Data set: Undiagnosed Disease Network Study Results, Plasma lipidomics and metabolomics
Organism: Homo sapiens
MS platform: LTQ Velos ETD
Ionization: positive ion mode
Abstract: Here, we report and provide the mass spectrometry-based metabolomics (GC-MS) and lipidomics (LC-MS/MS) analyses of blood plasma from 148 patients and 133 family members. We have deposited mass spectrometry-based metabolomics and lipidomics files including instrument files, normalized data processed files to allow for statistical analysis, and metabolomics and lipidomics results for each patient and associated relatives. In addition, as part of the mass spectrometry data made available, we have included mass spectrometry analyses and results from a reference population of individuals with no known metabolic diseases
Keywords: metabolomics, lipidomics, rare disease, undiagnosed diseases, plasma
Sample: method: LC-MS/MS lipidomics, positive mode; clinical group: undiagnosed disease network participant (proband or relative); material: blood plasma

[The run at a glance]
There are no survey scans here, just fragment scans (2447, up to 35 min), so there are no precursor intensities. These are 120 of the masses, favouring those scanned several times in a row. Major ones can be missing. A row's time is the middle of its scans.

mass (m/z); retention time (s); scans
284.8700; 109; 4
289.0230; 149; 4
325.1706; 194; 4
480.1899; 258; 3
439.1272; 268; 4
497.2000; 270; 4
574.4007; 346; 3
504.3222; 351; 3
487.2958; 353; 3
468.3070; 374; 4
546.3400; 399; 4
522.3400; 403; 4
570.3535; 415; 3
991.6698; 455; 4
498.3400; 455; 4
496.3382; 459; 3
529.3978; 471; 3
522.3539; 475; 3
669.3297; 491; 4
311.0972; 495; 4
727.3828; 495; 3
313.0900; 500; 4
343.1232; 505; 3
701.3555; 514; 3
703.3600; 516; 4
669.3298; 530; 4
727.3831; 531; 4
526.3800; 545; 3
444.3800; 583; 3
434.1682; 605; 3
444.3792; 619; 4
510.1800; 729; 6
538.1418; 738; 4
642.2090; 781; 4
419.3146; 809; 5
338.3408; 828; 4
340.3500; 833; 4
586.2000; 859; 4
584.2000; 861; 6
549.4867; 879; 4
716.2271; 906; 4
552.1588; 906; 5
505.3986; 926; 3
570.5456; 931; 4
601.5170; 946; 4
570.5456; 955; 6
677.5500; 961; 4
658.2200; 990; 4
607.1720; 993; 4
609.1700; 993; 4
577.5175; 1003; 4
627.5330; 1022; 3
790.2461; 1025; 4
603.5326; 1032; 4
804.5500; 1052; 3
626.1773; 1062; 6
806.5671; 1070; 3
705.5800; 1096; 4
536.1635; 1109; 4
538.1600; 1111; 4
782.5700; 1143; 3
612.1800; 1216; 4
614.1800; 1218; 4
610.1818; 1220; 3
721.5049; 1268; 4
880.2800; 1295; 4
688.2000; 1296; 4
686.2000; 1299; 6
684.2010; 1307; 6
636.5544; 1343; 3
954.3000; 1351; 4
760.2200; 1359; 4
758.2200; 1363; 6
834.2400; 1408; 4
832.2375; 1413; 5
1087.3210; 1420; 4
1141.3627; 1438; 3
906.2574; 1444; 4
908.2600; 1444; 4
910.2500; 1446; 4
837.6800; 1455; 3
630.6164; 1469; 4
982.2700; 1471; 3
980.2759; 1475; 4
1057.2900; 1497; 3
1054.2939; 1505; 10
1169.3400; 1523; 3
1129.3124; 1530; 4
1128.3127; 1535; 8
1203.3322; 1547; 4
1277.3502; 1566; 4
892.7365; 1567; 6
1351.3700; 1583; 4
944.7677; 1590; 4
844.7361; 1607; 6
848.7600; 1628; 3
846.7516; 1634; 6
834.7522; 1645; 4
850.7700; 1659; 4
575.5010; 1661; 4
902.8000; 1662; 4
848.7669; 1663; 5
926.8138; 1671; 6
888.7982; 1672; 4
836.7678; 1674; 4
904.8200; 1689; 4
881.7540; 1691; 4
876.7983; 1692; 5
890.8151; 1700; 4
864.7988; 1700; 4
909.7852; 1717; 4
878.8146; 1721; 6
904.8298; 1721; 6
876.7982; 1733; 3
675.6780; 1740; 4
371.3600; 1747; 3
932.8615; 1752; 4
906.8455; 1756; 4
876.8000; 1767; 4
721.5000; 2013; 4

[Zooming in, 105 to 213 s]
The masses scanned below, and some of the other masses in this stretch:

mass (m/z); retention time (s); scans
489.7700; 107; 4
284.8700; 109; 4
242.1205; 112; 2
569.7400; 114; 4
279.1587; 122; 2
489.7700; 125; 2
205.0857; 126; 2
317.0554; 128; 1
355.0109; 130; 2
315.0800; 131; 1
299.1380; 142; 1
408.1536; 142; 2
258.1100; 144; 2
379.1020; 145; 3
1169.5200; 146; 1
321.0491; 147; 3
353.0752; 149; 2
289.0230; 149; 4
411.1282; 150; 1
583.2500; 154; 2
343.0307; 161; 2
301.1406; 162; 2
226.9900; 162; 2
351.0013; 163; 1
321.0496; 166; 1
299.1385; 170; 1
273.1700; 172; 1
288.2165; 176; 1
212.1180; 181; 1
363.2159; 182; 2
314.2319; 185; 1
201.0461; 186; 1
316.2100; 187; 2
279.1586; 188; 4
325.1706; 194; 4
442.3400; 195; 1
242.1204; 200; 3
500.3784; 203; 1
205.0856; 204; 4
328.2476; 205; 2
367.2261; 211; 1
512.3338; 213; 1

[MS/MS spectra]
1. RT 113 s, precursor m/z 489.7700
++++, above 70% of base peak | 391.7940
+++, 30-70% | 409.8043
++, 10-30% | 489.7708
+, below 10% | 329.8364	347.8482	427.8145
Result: Reads as inorganic or metal-containing ion.

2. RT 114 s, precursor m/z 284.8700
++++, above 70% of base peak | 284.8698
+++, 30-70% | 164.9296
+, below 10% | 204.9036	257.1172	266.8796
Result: Reads as inorganic or metal-containing ion.

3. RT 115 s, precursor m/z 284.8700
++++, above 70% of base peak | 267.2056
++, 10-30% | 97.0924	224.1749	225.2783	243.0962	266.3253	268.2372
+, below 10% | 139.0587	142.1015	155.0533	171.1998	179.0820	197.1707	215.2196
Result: Reads as inorganic or metal-containing ion. This scan alone may not settle the call.

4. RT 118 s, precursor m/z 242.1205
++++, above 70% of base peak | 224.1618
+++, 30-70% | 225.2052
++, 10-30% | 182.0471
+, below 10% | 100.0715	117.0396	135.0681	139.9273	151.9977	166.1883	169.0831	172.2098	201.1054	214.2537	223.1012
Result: Best ion formula, uncertain: C12H20NO2S+. This scan alone may not settle the call. Much of the strong signal is not assigned to this ion.

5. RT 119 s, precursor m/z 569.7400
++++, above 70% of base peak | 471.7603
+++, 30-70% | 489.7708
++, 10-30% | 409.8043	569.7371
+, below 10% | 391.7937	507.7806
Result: Reads as inorganic or metal-containing ion.

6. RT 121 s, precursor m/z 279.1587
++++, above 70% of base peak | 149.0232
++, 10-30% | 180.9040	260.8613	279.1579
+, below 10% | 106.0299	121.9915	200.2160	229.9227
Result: Ion C16H23O4+, likely [M+H]+ of C16H22O4; structure open.
Annotated peaks:
279.1579 precursor
149.0232 C8H5O3+

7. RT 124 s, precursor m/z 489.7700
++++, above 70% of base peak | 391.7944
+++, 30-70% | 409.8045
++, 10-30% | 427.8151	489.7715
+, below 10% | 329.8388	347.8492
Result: Reads as inorganic or metal-containing ion.

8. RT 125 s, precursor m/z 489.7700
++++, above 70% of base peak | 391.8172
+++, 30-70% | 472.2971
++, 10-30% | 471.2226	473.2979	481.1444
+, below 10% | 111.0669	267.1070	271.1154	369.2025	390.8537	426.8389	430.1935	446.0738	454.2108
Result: Reads as inorganic or metal-containing ion. This scan alone may not settle the call.

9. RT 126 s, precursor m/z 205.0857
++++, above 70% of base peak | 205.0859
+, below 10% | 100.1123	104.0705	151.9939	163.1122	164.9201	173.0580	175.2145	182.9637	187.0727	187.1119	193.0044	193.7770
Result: Best ion formula, uncertain: C12H13O3+. This scan alone may not settle the call.

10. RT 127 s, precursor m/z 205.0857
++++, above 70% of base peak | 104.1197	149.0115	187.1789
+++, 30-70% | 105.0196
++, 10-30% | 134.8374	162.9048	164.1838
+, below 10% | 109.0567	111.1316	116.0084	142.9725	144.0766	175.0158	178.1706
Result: Best ion formula, uncertain: C12H13O3+. This scan alone may not settle the call. Much of the strong signal is not assigned to this ion.

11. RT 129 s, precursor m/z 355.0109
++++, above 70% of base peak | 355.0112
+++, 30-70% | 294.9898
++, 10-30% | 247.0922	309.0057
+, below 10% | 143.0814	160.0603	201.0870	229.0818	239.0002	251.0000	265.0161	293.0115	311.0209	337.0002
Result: Neutral losses: CH2O2 to 309.0057, C2H4O2 to 294.9898. Low-mass fragments fit 143.0814 C6H11N2O2+.

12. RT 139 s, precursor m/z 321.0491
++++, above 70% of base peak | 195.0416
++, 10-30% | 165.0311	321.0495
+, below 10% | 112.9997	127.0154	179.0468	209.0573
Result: Formula candidates: C8H19O9P2+ 0.73; C14H15ClNaO5+ 0.16. The first would be C8H18O9P2 as [M+H]+. Assuming C8H19O9P2+: assigned product ions: 195.0416 C6H12O5P+, 165.0311 C5H10O4P+, 127.0154 C2H8O4P+.

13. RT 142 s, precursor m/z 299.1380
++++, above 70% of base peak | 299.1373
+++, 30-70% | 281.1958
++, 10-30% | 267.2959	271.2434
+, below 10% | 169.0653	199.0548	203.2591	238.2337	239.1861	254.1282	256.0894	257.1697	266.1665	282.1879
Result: Best ion formula, uncertain: C17H19N2O3+. This scan alone may not settle the call.

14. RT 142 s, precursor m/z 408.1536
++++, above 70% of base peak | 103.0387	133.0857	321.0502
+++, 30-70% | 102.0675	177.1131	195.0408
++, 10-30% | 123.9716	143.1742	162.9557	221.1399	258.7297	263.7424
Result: Low-mass fragments fit 133.0857 C6H13O3+, 103.0387 C4H7O3+.

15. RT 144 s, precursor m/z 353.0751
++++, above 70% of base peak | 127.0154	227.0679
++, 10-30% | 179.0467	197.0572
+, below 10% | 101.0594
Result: Ion C9H23O10P2+, likely [M+H]+ of C9H22O10P2; structure open.
Annotated peaks:
227.0679 C7H16O6P+
197.0572 C6H14O5P+
179.0467 C6H12O4P+
127.0154 C2H8O4P+
Possible structures for C9H22O10P2 [M+H]+ (probability):
0.18 COP(=O)(OC)OCC(CO)(CO)COP(=O)(OC)OC (in silico)
0.82 something else

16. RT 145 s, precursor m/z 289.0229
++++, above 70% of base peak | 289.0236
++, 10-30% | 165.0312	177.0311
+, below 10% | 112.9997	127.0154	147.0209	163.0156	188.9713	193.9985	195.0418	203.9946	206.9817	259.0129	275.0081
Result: [M+H]+ of C7H14O8P2, probably COP1(=O)OCC2(CO1)COP(=O)(OC)OC2.
Annotated peaks:
289.0236 precursor
275.0081 C6H13O8P2+ (CH2 lost)
259.0129 C6H13O7P2+ (CH2O lost)
206.9817 C2H9O7P2+ (C5H6O lost)
195.0418 C6H12O5P+ (CH3O3P lost)
188.9713 C2H7O6P2+
177.0311 C6H10O4P+
165.0312 C5H10O4P+
163.0156 C5H8O4P+
147.0209 C5H8O3P+
127.0154 C2H8O4P+
112.9997 CH6O4P+
Possible structures for C7H14O8P2 [M+H]+ (probability):
0.78 COP1(=O)OCC2(CO1)COP(=O)(OC)OC2
0.22 something else

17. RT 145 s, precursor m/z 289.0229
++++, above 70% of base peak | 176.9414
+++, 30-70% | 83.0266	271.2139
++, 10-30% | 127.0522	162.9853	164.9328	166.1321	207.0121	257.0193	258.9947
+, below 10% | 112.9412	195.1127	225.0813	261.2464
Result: The ion is C7H15O8P2+. This scan alone may not settle the call. Much of the strong signal is not assigned to this ion.

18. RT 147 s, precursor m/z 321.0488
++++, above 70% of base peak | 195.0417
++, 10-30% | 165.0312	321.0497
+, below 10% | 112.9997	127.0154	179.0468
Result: Formula candidates: C8H19O9P2+ 0.87. The first would be C8H18O9P2 as [M+H]+. Assuming C8H19O9P2+: fragment formulas: 195.0417 C6H12O5P+, 165.0312 C5H10O4P+, 127.0154 C2H8O4P+.

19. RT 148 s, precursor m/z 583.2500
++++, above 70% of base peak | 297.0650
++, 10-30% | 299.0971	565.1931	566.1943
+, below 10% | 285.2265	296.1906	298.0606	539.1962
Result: Best ion formula, uncertain: C30H40NaO10+. This scan alone may not settle the call.

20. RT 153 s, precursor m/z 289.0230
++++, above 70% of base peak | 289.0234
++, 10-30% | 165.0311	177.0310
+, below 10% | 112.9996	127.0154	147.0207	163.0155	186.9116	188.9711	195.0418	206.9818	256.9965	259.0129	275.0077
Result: [M+H]+ of C7H14O8P2, probably COP1(=O)OCC2(CO1)COP(=O)(OC)OC2.
Annotated peaks:
289.0234 precursor
275.0077 C6H13O8P2+ (CH2 lost)
259.0129 C6H13O7P2+ (CH2O lost)
256.9965 C6H11O7P2+ (CH4O lost)
206.9818 C2H9O7P2+ (C5H6O lost)
195.0418 C6H12O5P+ (CH3O3P lost)
188.9711 C2H7O6P2+
177.0310 C6H10O4P+
165.0311 C5H10O4P+
163.0155 C5H8O4P+
147.0207 C5H8O3P+
127.0154 C2H8O4P+
112.9996 CH6O4P+
Possible structures for C7H14O8P2 [M+H]+ (probability):
0.78 COP1(=O)OCC2(CO1)COP(=O)(OC)OC2
0.22 something else

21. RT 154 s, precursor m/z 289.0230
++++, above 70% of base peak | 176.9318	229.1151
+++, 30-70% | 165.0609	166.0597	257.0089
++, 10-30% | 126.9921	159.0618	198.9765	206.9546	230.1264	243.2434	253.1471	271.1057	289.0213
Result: The ion is C7H15O8P2+. This scan alone may not settle the call. Much of the strong signal is not assigned to this ion.

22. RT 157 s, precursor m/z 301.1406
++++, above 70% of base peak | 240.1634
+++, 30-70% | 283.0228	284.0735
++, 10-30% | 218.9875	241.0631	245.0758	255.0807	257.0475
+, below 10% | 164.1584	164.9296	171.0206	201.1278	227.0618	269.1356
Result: Best ion formula, uncertain: C16H22NaO4+. This ion alone may not settle the call. Much of the strong signal is not assigned to this ion.

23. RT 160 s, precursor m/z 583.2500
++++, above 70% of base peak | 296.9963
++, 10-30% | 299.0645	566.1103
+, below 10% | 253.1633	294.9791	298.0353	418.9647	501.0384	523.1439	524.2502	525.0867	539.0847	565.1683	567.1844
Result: Best ion formula, uncertain: C30H40NaO10+. This scan alone may not settle the call.

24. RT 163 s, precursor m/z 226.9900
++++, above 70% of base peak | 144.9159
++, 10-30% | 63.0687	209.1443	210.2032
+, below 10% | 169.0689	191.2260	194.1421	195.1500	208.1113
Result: Reads as inorganic or metal-containing ion. This scan alone may not settle the call.

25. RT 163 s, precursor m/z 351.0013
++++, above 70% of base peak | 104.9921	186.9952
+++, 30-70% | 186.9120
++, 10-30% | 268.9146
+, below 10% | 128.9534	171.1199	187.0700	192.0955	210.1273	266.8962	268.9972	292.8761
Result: Reads as salt cluster ion (C8H12O8Na5+).

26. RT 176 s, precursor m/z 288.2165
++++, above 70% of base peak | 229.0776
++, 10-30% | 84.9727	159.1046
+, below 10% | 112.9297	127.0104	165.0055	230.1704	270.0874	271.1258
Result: Best ion formula, uncertain: C15H30NO4+. This scan alone may not settle the call. Much of the strong signal is not assigned to this ion.

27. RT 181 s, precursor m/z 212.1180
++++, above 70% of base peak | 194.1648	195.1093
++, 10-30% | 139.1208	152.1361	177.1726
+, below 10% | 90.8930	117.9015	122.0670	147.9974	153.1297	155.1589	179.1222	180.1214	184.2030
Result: Best ion formula, uncertain: C13H14N3+. This scan alone may not settle the call. Much of the strong signal is not assigned to this ion.

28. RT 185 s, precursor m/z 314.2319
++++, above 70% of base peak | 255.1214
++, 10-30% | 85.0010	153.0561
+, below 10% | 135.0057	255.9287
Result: The ion is C17H32NO4+. This scan alone may not settle the call. Much of the strong signal is not assigned to this ion.

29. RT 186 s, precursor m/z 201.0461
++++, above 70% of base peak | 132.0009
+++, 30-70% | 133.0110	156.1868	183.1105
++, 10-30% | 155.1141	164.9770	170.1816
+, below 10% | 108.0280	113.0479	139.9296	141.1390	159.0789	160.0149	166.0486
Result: The ion is C13H10Cl+. This scan alone may not settle the call. Much of the strong signal is not assigned to this ion.

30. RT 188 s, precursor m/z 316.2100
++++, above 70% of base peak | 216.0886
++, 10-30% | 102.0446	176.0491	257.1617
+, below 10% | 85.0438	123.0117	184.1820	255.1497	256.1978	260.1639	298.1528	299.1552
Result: The ion is C16H30NO5+. This scan alone may not settle the call.

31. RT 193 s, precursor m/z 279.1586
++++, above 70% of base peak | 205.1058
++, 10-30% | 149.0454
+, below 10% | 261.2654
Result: The ion is C16H23O4+. This scan alone may not settle the call. Much of the strong signal is not assigned to this ion.

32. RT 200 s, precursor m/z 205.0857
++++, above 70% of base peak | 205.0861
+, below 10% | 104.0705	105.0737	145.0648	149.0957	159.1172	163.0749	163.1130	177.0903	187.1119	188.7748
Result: The ion is C12H13O3+. This scan alone may not settle the call.

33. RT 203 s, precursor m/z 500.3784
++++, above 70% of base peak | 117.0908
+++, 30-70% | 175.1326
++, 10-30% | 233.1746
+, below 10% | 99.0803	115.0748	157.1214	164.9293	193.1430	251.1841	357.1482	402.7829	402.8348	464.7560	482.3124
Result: [M+NH4]+ of C24H50O9, probably PPG (8), CC(O)COC(C)COC(C)COC(C)COC(C)COC(C)COC(C)COC(C)CO. Likely class: Organooxygen compounds.
Annotated peaks:
233.1746 C12H25O4+
175.1326 C9H19O3+
117.0908 C6H13O2+
115.0748 C6H11O2+
Possible structures for C24H50O9 [M+NH4]+ (probability):
0.78 PPG (8), CC(O)COC(C)COC(C)COC(C)COC(C)COC(C)COC(C)COC(C)CO
0.22 something else

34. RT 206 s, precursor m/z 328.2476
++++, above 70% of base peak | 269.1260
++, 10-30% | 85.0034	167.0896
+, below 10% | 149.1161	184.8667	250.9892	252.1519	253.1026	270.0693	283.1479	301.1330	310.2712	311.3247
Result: The ion is C18H34NO4+. This scan alone may not settle the call. Much of the strong signal is not assigned to this ion.

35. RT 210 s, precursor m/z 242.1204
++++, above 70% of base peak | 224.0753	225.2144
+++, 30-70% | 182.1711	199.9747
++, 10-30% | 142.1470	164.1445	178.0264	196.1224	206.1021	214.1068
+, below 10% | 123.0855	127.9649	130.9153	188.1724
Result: Best ion formula, uncertain: C12H20NO2S+. This scan alone may not settle the call. Much of the strong signal is not assigned to this ion.

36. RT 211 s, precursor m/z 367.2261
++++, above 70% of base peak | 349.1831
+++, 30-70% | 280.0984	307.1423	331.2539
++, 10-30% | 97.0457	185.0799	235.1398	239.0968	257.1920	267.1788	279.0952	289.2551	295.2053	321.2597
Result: The ion is C24H31O3+. This scan alone may not settle the call. Much of the strong signal is not assigned to this ion.

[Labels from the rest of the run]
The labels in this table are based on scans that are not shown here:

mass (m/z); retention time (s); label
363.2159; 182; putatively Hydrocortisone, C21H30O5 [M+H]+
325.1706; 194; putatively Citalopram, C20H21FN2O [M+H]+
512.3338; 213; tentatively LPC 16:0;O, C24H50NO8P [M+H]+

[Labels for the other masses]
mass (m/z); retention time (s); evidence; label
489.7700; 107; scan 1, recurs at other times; probably an inorganic or metal-containing ion (perhaps background, or a peak's tail)
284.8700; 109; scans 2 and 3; probably an inorganic or metal-containing ion
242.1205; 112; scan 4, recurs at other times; tentatively C12H20NO2S+ (the spectrum may be mixed) (perhaps background, or a peak's tail)
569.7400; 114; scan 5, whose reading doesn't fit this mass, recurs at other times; unknown (perhaps background, or a peak's tail)
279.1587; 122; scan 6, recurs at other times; probably C16H22O4 [M+H]+ (perhaps background, or a peak's tail)
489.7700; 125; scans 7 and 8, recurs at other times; probably an inorganic or metal-containing ion (perhaps background, or a peak's tail)
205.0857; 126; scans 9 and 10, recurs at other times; tentatively C12H13O3+ (perhaps background, or a peak's tail)
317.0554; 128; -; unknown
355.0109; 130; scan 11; unknown
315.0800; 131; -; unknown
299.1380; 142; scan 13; tentatively C17H19N2O3+
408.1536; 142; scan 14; unknown
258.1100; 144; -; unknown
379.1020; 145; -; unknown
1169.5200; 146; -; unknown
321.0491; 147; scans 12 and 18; unknown
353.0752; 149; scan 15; probably C9H22O10P2 [M+H]+
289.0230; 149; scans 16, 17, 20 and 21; likely COP1(=O)OCC2(CO1)COP(=O)(OC)OC2, C7H14O8P2 [M+H]+, usually a lab contaminant
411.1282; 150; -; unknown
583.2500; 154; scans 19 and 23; tentatively C30H40NaO10+
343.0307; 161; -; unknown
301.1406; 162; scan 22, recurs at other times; tentatively C16H22NaO4+ (the spectrum may be mixed) (perhaps background, or a peak's tail)
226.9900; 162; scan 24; probably an inorganic or metal-containing ion
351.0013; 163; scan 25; probably a salt cluster ion
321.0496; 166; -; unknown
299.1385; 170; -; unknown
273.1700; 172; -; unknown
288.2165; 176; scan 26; tentatively C15H30NO4+ (the spectrum may be mixed)
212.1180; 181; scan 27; tentatively C13H14N3+ (the spectrum may be mixed)
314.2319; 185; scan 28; probably C17H32NO4+ (the spectrum may be mixed)
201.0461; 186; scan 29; probably C13H10Cl+ (the spectrum may be mixed)
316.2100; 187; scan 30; probably C16H30NO5+
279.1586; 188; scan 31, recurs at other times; probably C16H23O4+ (the spectrum may be mixed) (perhaps background, or a peak's tail)
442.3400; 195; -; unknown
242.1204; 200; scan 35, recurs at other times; tentatively C12H20NO2S+ (the spectrum may be mixed) (perhaps background, or a peak's tail)
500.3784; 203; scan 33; likely PPG (8), C24H50O9 [M+NH4]+, usually a lab contaminant
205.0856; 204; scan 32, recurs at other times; probably C12H13O3+ (perhaps background, or a peak's tail)
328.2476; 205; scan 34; probably C18H34NO4+ (the spectrum may be mixed)
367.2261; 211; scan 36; probably C24H31O3+ (the spectrum may be mixed)